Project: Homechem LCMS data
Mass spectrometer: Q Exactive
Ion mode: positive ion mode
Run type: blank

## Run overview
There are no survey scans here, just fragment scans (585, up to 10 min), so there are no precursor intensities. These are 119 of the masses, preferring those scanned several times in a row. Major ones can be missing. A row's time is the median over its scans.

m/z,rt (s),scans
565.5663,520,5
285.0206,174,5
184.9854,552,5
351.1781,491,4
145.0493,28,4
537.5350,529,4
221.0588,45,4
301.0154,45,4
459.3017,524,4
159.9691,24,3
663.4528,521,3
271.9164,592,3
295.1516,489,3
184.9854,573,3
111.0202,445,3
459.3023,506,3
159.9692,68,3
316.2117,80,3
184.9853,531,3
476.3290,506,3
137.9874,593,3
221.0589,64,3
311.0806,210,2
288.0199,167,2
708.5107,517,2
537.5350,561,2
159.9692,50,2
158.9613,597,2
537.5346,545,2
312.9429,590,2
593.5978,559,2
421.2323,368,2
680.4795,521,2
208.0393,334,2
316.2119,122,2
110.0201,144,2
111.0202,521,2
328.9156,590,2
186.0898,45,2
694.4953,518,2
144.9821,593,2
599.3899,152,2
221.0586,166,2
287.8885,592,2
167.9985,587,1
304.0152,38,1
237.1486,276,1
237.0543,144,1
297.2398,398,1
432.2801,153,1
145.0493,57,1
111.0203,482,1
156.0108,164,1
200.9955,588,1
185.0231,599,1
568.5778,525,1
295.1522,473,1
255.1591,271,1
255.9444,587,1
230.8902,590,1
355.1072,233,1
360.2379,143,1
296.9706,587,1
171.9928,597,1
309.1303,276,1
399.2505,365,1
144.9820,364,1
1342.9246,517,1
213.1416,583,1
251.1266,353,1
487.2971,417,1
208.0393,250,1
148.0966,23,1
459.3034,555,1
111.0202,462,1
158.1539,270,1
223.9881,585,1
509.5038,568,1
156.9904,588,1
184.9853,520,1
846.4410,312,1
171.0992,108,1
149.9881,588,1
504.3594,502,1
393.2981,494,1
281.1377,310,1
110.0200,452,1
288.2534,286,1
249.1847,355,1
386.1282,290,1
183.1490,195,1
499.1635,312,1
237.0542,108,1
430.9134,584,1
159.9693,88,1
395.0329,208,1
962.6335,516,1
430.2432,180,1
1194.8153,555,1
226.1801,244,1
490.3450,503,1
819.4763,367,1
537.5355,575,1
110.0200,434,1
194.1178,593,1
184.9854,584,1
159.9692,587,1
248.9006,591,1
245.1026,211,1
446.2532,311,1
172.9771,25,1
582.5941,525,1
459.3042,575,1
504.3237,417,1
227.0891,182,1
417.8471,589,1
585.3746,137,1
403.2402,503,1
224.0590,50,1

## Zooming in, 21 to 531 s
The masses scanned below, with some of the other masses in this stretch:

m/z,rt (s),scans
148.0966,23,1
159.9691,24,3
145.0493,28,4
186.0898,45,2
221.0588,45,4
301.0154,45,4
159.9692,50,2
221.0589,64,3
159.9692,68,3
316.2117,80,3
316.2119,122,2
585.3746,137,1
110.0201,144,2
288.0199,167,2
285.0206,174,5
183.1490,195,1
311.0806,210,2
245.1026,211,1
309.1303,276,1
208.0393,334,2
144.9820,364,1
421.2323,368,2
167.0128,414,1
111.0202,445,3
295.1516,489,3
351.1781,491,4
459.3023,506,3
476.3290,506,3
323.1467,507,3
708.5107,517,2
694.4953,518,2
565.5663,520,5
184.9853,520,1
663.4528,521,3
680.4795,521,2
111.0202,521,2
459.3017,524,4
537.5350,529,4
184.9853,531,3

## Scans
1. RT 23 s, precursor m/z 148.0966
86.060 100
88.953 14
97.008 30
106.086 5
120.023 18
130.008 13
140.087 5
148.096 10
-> Ion formula C6H14NO3+; adduct and structure open.
Peak assignments:
  m/z 148.096 C6H14NO3+ (precursor)
  m/z 106.086 C4H12NO2+
  m/z 86.060 C4H8NO+

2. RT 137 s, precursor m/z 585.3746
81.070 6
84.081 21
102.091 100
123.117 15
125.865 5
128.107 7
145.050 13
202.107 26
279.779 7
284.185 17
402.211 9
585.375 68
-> Best ion formula, uncertain: C30H53N2O9+.
Possible structures for C30H52N2O9 [M+H]+ (probability):
  0.10 CC1(C)CC(OC(=O)CCC(=O)OC2CC(C)(C)N(CCOC(=O)CCC(=O)O)C(C)(C)C2)CC(C)(C)N1CCO (in silico)
  0.90 something else
Peak assignments:
  m/z 585.375 C30H53N2O9+ (precursor)
  m/z 402.211 C19H32NO8+
  m/z 284.185 C15H26NO4+
  m/z 202.107 C9H16NO4+
  m/z 145.050 C6H9O4+
  m/z 128.107 C7H14NO+
  m/z 123.117 C9H15+
  m/z 102.091 C5H12NO+
  m/z 84.081 C5H10N+
  m/z 81.070 C6H9+

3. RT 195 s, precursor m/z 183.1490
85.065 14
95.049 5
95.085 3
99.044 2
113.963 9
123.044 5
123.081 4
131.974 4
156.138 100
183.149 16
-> Ion C10H19N2O+, likely [M+H]+ of C10H18N2O; structure open.
Peak assignments:
  m/z 183.149 C10H19N2O+ (precursor)
  m/z 156.138 C9H18NO+
  m/z 95.049 C6H7O+
  m/z 85.065 C5H9O+

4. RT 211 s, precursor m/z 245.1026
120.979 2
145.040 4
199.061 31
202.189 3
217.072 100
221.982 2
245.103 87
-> Ion C12H13N4O2+, likely [M+H]+ of C12H12N4O2; structure open.
Peak assignments:
  m/z 245.103 C12H13N4O2+ (precursor)
  m/z 217.072 C10H9N4O2+
  m/z 199.061 C10H7N4O+
  m/z 145.040 C8H5N2O+

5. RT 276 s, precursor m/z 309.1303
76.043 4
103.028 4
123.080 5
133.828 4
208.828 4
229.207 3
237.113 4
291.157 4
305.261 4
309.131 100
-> Best ion formula, uncertain: C14H22NaO6+. This ion alone may not settle the call.

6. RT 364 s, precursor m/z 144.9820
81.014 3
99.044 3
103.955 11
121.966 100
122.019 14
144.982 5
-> Likely inorganic or metal-containing ion.

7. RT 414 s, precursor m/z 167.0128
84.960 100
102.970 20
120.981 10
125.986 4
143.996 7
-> Likely inorganic or metal-containing ion.

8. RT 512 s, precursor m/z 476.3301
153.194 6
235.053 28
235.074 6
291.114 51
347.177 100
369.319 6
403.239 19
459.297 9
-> Tentatively bis(2,4-ditert-butylphenyl) hydrogen phosphite, CC(C)(C)c1ccc(OP(O)Oc2ccc(C(C)(C)C)cc2C(C)(C)C)c(C(C)(C)C)c1 (C28H43O3P, [M+NH4]+).
Possible structures for C28H43O3P [M+NH4]+ (probability):
  0.56 bis(2,4-ditert-butylphenyl) hydrogen phosphite, CC(C)(C)c1ccc(OP(O)Oc2ccc(C(C)(C)C)cc2C(C)(C)C)c(C(C)(C)C)c1
  0.44 something else
Peak assignments:
  m/z 403.239 C24H36O3P+
  m/z 347.177 C20H28O3P+
  m/z 291.114 C16H20O3P+

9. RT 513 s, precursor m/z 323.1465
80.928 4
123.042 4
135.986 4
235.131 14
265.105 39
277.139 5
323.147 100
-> Ion formula C15H24NaO6+; adduct and structure open. This scan alone may not settle the call.
Peak assignments:
  m/z 323.147 C15H24NaO6+ (precursor)
  m/z 265.105 C12H18NaO5+
  m/z 235.131 C12H20NaO3+
  m/z 123.042 C5H8NaO2+

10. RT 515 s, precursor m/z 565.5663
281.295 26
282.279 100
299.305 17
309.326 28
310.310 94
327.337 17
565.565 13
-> [M+H]+ of C36H72N2O2; probably N-[2-(hexadecanoylamino)ethyl]octadecanamide, CCCCCCCCCCCCCCCCCC(=O)NCCNC(=O)CCCCCCCCCCCCCCC or a near isomer.
Peak assignments:
  m/z 565.565 C36H73N2O2+ (precursor)
  m/z 327.337 C20H43N2O+
  m/z 310.310 C20H40NO+
  m/z 309.326 C20H41N2+
  m/z 299.305 C18H39N2O+
  m/z 282.279 C18H36NO+
  m/z 281.295 C18H37N2+

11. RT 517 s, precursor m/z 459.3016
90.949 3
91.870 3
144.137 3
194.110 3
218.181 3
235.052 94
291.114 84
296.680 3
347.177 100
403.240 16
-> Ion C28H44O3P+, likely [M+H]+ of C28H43O3P; structure open.
Possible structures for C28H43O3P [M+H]+ (probability):
  0.49 bis(2,4-ditert-butylphenyl) hydrogen phosphite, CC(C)(C)c1ccc(OP(O)Oc2ccc(C(C)(C)C)cc2C(C)(C)C)c(C(C)(C)C)c1
  0.03 bis(3,5-ditert-butylphenyl) hydrogen phosphite, CC(C)(C)c1cc(OP(O)Oc2cc(C(C)(C)C)cc(C(C)(C)C)c2)cc(C(C)(C)C)c1
  0.03 bis(3,4-ditert-butylphenyl) hydrogen phosphite, CC(C)(C)c1ccc(OP(O)Oc2ccc(C(C)(C)C)c(C(C)(C)C)c2)cc1C(C)(C)C
  0.45 something else
Peak assignments:
  m/z 403.240 C24H36O3P+
  m/z 347.177 C20H28O3P+
  m/z 291.114 C16H20O3P+
  m/z 235.052 C12H12O3P+

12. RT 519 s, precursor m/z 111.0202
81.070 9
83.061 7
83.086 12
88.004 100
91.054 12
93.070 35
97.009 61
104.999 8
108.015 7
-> Unknown.

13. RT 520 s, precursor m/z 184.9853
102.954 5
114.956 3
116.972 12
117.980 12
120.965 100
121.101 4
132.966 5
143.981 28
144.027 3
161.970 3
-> Likely inorganic or metal-containing ion.

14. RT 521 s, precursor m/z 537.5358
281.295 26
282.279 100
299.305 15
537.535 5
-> [M+H]+ of C34H68N2O2; probably N-[2-(hexadecanoylamino)ethyl]hexadecanamide, CCCCCCCCCCCCCCCC(=O)NCCNC(=O)CCCCCCCCCCCCCCC or a near isomer.
Peak assignments:
  m/z 537.535 C34H69N2O2+ (precursor)
  m/z 299.305 C18H39N2O+
  m/z 282.279 C18H36NO+
  m/z 281.295 C18H37N2+

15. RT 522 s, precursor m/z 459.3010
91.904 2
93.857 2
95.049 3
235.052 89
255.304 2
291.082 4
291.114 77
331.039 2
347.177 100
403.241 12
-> Ion C28H44O3P+, likely [M+H]+ of C28H43O3P; structure open. Likely class: Benzene and substituted derivatives.
Possible structures for C28H43O3P [M+H]+ (probability):
  0.49 bis(2,4-ditert-butylphenyl) hydrogen phosphite, CC(C)(C)c1ccc(OP(O)Oc2ccc(C(C)(C)C)cc2C(C)(C)C)c(C(C)(C)C)c1
  0.03 bis(3,5-ditert-butylphenyl) hydrogen phosphite, CC(C)(C)c1cc(OP(O)Oc2cc(C(C)(C)C)cc(C(C)(C)C)c2)cc(C(C)(C)C)c1
  0.03 bis(3,4-ditert-butylphenyl) hydrogen phosphite, CC(C)(C)c1ccc(OP(O)Oc2ccc(C(C)(C)C)c(C(C)(C)C)c2)cc1C(C)(C)C
  0.45 something else
Peak assignments:
  m/z 403.241 C24H36O3P+
  m/z 347.177 C20H28O3P+
  m/z 291.114 C16H20O3P+
  m/z 235.052 C12H12O3P+

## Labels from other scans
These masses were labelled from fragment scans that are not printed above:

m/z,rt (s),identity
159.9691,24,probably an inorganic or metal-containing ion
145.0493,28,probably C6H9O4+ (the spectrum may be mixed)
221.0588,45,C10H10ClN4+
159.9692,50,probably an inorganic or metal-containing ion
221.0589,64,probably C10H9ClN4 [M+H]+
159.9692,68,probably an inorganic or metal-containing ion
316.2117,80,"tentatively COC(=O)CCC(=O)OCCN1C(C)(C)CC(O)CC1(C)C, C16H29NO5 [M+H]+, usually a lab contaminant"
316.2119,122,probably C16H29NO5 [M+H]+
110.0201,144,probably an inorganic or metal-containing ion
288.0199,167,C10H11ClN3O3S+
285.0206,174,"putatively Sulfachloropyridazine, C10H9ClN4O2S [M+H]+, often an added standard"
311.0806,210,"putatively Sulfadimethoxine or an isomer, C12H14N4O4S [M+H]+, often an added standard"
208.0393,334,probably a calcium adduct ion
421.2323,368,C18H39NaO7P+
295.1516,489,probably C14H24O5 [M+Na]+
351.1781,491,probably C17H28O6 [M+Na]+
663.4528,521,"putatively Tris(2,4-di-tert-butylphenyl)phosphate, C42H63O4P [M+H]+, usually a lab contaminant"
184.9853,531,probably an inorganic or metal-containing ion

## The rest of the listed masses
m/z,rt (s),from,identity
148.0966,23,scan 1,C6H14NO3+
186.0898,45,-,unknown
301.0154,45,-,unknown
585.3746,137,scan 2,tentatively C30H53N2O9+
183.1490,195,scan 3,probably C10H18N2O [M+H]+
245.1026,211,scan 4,probably C12H12N4O2 [M+H]+
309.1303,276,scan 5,tentatively C14H22NaO6+
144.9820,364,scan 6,probably an inorganic or metal-containing ion
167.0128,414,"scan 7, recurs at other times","probably an inorganic or metal-containing ion (perhaps background, or a peak's tail)"
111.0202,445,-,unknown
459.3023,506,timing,"probably [M+H]+ of the molecule that gives 476.3290 (C28H43O3P), usually a lab contaminant"
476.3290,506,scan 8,"tentatively bis(2,4-ditert-butylphenyl) hydrogen phosphite, C28H43O3P [M+NH4]+, usually a lab contaminant"
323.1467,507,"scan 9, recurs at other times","probably C15H24NaO6+ (perhaps background, or a peak's tail)"
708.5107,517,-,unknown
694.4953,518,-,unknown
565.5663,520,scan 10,"likely N-[2-(hexadecanoylamino)ethyl]octadecanamide or an isomer, C36H72N2O2 [M+H]+, usually a lab contaminant"
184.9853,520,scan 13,probably an inorganic or metal-containing ion
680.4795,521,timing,"probably [M+NH4]+ of the molecule that gives 663.4528 (putatively Tris(2,4-di-tert-butylphenyl)phosphate), usually a lab contaminant"
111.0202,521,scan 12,unknown
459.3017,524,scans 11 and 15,probably C28H43O3P [M+H]+
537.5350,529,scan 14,"likely N-[2-(hexadecanoylamino)ethyl]hexadecanamide or an isomer, C34H68N2O2 [M+H]+, usually a lab contaminant"

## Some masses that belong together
- At 506 s, 2 masses probably come from one molecule, tentatively bis(2,4-ditert-butylphenyl) hydrogen phosphite (C28H43O3P), usually a lab contaminant: 476.3290 [M+NH4]+ and 459.3023 [M+H]+.
- At 521 s, 2 masses probably come from one molecule, putatively Tris(2,4-di-tert-butylphenyl)phosphate (C42H63O4P), usually a lab contaminant: 663.4528 [M+H]+ and 680.4795 [M+NH4]+.